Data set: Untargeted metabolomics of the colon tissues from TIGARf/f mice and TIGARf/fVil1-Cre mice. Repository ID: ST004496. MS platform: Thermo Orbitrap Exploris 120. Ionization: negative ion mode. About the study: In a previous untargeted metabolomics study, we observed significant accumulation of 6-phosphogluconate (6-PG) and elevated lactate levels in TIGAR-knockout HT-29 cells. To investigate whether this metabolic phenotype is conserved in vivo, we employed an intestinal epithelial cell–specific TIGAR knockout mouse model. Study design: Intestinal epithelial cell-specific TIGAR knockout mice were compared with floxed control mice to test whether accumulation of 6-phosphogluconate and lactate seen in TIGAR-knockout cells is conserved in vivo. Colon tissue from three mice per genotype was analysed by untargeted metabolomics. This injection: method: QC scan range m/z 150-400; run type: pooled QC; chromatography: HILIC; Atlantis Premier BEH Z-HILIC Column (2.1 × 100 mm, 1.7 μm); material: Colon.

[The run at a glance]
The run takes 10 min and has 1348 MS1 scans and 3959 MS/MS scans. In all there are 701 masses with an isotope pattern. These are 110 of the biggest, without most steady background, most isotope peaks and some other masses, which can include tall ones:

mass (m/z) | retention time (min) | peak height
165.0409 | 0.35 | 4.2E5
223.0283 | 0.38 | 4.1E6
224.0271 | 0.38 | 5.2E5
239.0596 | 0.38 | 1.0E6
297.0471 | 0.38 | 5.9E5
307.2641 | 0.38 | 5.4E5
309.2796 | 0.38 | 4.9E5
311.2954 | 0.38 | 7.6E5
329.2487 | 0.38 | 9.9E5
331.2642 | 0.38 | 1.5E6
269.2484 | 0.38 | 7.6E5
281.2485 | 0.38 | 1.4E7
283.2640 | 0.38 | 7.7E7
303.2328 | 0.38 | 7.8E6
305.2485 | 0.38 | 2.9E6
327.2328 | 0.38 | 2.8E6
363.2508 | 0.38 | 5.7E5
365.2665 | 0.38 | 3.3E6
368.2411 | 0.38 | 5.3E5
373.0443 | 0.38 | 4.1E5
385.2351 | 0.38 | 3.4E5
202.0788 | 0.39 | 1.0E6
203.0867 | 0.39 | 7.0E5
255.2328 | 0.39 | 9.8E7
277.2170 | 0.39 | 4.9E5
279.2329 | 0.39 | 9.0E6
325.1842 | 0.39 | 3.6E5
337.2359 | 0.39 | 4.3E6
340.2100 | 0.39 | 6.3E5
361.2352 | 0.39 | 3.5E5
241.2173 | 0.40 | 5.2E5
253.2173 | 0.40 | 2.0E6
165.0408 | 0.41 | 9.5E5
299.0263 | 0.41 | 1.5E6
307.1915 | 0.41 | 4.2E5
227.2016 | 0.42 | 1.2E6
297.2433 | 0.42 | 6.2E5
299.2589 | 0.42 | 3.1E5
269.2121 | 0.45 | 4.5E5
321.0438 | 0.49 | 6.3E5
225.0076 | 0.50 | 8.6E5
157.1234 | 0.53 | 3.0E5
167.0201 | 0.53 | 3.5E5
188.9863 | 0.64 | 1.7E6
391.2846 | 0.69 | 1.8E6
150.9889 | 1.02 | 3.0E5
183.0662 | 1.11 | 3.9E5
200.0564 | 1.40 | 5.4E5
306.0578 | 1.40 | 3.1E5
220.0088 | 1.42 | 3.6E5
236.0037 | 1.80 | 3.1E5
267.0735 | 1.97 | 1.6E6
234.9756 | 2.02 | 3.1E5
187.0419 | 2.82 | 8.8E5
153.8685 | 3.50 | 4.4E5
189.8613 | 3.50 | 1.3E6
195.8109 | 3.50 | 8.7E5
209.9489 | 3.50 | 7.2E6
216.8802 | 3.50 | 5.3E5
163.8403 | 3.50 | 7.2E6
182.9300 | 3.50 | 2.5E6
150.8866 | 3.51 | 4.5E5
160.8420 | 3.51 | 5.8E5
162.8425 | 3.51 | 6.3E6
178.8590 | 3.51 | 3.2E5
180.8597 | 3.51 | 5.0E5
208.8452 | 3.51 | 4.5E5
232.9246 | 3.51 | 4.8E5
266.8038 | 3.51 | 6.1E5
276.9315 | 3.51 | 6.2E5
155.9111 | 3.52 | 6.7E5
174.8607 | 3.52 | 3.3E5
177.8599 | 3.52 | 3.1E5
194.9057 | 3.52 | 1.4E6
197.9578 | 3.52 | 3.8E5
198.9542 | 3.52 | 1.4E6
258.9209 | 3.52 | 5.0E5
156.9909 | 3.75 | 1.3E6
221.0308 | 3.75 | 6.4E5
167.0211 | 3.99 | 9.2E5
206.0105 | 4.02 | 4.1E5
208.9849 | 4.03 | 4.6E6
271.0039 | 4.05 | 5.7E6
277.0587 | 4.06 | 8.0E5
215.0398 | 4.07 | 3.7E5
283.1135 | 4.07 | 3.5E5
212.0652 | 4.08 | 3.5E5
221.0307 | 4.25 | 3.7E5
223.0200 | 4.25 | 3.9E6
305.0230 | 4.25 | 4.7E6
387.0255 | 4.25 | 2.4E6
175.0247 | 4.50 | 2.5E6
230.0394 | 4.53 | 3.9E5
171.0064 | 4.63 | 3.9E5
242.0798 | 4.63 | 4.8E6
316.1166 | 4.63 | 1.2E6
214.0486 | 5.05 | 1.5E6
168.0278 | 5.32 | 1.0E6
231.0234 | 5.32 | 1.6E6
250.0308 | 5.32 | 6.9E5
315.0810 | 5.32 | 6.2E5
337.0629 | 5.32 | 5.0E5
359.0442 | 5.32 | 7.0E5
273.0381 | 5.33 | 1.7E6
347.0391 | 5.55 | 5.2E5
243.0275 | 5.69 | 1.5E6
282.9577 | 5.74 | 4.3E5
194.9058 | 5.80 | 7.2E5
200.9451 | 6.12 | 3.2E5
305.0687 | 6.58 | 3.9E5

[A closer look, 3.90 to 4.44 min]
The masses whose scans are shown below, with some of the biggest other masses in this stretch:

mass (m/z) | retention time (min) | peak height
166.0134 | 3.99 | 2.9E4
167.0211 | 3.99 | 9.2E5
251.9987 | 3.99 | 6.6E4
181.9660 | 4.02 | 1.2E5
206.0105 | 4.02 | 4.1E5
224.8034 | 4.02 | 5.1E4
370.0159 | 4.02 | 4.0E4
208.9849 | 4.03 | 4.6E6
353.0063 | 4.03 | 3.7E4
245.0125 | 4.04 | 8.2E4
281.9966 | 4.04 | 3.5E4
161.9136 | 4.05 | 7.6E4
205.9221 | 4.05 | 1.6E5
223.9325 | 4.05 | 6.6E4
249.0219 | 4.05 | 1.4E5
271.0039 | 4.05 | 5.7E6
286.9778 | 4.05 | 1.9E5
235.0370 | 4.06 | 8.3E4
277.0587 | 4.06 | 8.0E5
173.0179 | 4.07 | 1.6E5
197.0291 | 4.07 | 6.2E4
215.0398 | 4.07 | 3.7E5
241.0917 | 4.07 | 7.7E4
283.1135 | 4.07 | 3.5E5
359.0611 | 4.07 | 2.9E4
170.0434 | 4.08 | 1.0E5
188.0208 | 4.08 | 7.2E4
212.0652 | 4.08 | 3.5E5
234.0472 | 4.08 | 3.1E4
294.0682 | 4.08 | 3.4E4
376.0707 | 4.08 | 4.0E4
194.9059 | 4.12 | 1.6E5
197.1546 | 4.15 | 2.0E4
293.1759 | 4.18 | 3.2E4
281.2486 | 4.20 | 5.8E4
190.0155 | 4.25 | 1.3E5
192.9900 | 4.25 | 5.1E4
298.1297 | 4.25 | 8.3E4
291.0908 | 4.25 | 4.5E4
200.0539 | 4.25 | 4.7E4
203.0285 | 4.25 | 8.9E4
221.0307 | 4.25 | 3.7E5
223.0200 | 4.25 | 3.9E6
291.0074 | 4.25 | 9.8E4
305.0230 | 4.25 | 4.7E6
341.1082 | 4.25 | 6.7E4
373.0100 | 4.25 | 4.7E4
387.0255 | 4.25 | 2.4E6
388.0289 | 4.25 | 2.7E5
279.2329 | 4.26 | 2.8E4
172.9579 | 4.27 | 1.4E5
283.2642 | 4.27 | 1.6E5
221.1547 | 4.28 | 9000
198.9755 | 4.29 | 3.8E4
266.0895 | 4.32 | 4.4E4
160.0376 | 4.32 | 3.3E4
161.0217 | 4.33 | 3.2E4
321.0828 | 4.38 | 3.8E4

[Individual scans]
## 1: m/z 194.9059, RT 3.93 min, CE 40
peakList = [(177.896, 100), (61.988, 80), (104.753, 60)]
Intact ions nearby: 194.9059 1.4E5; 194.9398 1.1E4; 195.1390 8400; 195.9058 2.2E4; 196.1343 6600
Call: Likely inorganic or metal-containing ion.

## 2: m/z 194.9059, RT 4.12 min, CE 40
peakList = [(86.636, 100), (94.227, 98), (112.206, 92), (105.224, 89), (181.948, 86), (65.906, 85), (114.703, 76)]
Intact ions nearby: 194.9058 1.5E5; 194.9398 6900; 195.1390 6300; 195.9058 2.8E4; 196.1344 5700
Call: Likely inorganic or metal-containing ion. This scan alone may not settle the call.

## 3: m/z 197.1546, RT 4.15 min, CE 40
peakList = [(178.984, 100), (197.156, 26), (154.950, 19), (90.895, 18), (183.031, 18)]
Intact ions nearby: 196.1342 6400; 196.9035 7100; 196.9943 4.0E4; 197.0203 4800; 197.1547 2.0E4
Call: The ion is C12H21O2-. Much of the strong signal is not assigned to this ion. The spectrum may be mixed.

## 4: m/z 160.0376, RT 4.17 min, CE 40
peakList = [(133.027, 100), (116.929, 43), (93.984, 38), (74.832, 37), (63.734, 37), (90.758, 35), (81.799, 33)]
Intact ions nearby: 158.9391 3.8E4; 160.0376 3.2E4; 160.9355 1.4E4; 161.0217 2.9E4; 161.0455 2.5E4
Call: Tentative composition C5H2N7-. Much of the strong signal is not assigned to this ion.

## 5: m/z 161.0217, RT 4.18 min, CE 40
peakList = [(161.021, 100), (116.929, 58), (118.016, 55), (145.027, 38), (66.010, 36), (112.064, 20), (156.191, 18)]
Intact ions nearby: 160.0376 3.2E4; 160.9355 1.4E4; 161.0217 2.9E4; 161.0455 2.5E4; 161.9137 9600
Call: Tentative composition C5HN6O-. The spectrum may be mixed.

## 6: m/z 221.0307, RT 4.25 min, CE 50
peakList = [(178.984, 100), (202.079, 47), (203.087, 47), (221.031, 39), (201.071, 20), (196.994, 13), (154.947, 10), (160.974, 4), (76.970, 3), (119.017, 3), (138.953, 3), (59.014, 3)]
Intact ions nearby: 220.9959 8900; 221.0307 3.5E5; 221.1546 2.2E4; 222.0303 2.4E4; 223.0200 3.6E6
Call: Tentative composition C7H9O8-. Another ion of the same compound would help confirm this.

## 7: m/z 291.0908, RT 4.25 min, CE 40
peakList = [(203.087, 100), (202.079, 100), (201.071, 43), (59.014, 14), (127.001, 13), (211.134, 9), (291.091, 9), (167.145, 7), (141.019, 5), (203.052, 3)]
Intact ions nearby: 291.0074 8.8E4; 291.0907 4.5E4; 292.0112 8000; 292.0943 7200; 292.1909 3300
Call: Formula candidates: C14H16N2O3P- 0.15. The spectrum may be mixed.

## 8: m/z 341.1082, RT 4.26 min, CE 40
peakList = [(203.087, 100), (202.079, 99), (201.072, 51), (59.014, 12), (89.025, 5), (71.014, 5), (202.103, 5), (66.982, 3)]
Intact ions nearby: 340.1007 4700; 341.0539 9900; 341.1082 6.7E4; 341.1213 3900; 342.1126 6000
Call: No confident match or formula.

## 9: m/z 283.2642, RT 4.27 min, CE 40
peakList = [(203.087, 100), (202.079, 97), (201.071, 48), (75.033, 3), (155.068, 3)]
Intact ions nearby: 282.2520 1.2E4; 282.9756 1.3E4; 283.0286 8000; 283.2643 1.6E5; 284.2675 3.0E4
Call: The ion is C18H35O2-. Much of the strong signal is not assigned to this ion.

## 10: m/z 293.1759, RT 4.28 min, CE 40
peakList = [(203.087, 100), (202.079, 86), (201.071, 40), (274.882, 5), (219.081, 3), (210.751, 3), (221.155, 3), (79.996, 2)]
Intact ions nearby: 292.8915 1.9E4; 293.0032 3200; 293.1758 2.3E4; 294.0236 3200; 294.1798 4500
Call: Tentative composition C17H25O4-. Much of the strong signal is not assigned to this ion. The spectrum may be mixed.

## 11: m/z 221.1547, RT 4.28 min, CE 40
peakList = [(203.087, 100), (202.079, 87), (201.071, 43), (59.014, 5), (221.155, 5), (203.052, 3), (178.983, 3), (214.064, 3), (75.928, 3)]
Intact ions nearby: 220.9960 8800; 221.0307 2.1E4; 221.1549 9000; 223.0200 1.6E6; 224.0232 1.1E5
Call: Tentative composition C14H21O2-. Much of the strong signal is not assigned to this ion. The spectrum may be mixed.

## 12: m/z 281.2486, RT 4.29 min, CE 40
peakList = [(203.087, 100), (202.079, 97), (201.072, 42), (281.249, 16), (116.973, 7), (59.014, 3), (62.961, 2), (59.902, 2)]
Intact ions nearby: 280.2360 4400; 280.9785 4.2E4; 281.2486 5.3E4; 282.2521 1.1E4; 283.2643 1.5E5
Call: The ion is C18H33O2-. Much of the strong signal is not assigned to this ion.

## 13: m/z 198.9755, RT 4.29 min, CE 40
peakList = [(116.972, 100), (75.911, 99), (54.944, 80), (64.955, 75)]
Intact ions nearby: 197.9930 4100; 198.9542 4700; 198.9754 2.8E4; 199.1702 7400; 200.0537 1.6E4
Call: Likely inorganic or metal-containing ion.

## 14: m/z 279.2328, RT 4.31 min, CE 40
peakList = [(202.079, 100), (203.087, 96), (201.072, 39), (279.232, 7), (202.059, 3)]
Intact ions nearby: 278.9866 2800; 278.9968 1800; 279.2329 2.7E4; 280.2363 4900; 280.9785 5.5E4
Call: Tentative composition C18H31O2-. Much of the strong signal is not assigned to this ion.

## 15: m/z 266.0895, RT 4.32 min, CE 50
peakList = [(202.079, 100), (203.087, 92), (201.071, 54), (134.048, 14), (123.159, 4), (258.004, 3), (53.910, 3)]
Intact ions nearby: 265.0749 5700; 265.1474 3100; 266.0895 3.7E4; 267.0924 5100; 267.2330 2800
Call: Tentative composition C10H12N5O4-. Much of the strong signal is not assigned to this ion.

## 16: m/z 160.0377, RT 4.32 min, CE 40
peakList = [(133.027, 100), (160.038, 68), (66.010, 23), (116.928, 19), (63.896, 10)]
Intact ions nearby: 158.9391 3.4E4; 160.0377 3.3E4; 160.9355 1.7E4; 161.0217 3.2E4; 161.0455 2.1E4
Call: C5H2N7-; most likely C5H3N7 as [M-H]-. No structure assigned.
Chance of each structure for C5H3N7 [M-H]-:
N#CNc1nc(N)nc(C#N)n1 (in silico): 0.06
N#Cc1nc(-n2cnnc2)n[nH]1 (in silico): 0.05
something else: 0.89

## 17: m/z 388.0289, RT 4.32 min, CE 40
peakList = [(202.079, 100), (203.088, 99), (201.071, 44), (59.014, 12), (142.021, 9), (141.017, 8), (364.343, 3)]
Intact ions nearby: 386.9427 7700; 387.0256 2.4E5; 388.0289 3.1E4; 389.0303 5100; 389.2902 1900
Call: Formula candidates: C13H16N3O5P2S- 0.12.

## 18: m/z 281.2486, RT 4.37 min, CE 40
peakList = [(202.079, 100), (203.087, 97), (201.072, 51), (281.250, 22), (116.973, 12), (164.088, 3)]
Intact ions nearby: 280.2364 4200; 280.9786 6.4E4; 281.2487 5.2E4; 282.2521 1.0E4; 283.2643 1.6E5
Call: The ion is C18H33O2-. Much of the strong signal is not assigned to this ion. The spectrum may be mixed.

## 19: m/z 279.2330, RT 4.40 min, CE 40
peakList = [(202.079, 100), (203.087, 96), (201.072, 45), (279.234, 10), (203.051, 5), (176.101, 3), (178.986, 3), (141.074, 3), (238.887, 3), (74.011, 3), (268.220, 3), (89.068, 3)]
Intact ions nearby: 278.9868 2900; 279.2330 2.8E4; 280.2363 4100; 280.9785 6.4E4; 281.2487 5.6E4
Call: Tentative composition C18H31O2-. Much of the strong signal is not assigned to this ion.

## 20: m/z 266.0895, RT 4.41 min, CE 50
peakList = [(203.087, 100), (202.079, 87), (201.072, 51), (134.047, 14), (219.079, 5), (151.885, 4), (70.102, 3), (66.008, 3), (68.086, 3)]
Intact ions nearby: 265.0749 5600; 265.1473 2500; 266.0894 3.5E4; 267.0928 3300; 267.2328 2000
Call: Tentative composition C10H12N5O4-. Much of the strong signal is not assigned to this ion.

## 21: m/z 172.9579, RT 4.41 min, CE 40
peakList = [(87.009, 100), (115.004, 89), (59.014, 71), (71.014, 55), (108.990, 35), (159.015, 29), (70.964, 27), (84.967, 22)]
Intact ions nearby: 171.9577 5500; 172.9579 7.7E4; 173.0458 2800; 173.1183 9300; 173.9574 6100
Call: Unassigned.

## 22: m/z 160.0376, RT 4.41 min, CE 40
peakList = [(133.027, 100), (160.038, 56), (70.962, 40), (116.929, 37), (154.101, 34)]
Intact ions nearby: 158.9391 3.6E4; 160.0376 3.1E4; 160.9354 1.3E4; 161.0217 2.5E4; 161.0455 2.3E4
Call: The ion is C5H2N7-. This scan alone may not settle the call.

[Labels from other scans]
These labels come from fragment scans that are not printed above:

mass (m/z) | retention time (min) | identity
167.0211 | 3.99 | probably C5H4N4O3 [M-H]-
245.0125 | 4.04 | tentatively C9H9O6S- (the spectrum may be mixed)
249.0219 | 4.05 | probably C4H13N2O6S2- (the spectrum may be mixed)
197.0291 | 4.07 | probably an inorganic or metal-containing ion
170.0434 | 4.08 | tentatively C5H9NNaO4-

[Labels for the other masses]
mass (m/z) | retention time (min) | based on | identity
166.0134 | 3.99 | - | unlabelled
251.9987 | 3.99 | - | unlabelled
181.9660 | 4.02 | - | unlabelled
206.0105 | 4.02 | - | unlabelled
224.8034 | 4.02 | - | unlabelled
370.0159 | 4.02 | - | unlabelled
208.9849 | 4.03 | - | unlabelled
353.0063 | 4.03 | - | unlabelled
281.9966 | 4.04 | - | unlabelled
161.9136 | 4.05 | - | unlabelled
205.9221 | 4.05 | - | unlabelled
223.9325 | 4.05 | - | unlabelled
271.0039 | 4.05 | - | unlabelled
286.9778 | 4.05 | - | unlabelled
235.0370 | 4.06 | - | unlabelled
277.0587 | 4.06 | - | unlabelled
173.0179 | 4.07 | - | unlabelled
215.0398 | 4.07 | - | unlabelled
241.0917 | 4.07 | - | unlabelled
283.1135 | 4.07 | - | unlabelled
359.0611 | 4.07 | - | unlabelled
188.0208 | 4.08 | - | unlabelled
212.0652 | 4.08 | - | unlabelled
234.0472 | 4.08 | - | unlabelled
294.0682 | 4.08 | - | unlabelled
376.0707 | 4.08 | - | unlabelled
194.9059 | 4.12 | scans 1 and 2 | probably an inorganic or metal-containing ion
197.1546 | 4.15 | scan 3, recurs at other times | probably C12H21O2- (the spectrum may be mixed) (perhaps background, or a peak's tail)
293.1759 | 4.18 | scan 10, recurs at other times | tentatively C17H25O4- (the spectrum may be mixed) (perhaps background, or a peak's tail)
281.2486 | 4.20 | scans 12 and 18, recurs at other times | probably C18H33O2- (the spectrum may be mixed) (perhaps background, or a peak's tail)
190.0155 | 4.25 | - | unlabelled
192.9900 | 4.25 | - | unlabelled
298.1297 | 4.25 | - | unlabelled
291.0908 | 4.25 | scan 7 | unlabelled
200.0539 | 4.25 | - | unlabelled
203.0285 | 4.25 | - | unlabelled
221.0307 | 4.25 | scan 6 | tentatively C7H9O8-
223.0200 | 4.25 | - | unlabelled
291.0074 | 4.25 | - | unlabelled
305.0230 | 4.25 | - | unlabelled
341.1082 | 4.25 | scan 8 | unlabelled
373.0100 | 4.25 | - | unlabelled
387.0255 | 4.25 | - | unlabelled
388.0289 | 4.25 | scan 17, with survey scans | probably an isotope peak of 387.0255
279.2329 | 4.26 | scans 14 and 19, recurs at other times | tentatively C18H31O2- (the spectrum may be mixed) (perhaps background, or a peak's tail)
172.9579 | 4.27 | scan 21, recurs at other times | unlabelled (perhaps background, or a peak's tail)
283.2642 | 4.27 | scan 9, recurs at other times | probably C18H35O2- (the spectrum may be mixed) (perhaps background, or a peak's tail)
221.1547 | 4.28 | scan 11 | tentatively C14H21O2- (the spectrum may be mixed)
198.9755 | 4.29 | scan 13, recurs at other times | probably an inorganic or metal-containing ion (perhaps background, or a peak's tail)
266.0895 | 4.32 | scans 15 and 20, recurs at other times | tentatively C10H12N5O4- (the spectrum may be mixed) (perhaps background, or a peak's tail)
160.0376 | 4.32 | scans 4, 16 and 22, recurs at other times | probably C5H3N7 [M-H]- (perhaps background, or a peak's tail)
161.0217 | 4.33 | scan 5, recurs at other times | tentatively C5HN6O- (the spectrum may be mixed) (perhaps background, or a peak's tail)
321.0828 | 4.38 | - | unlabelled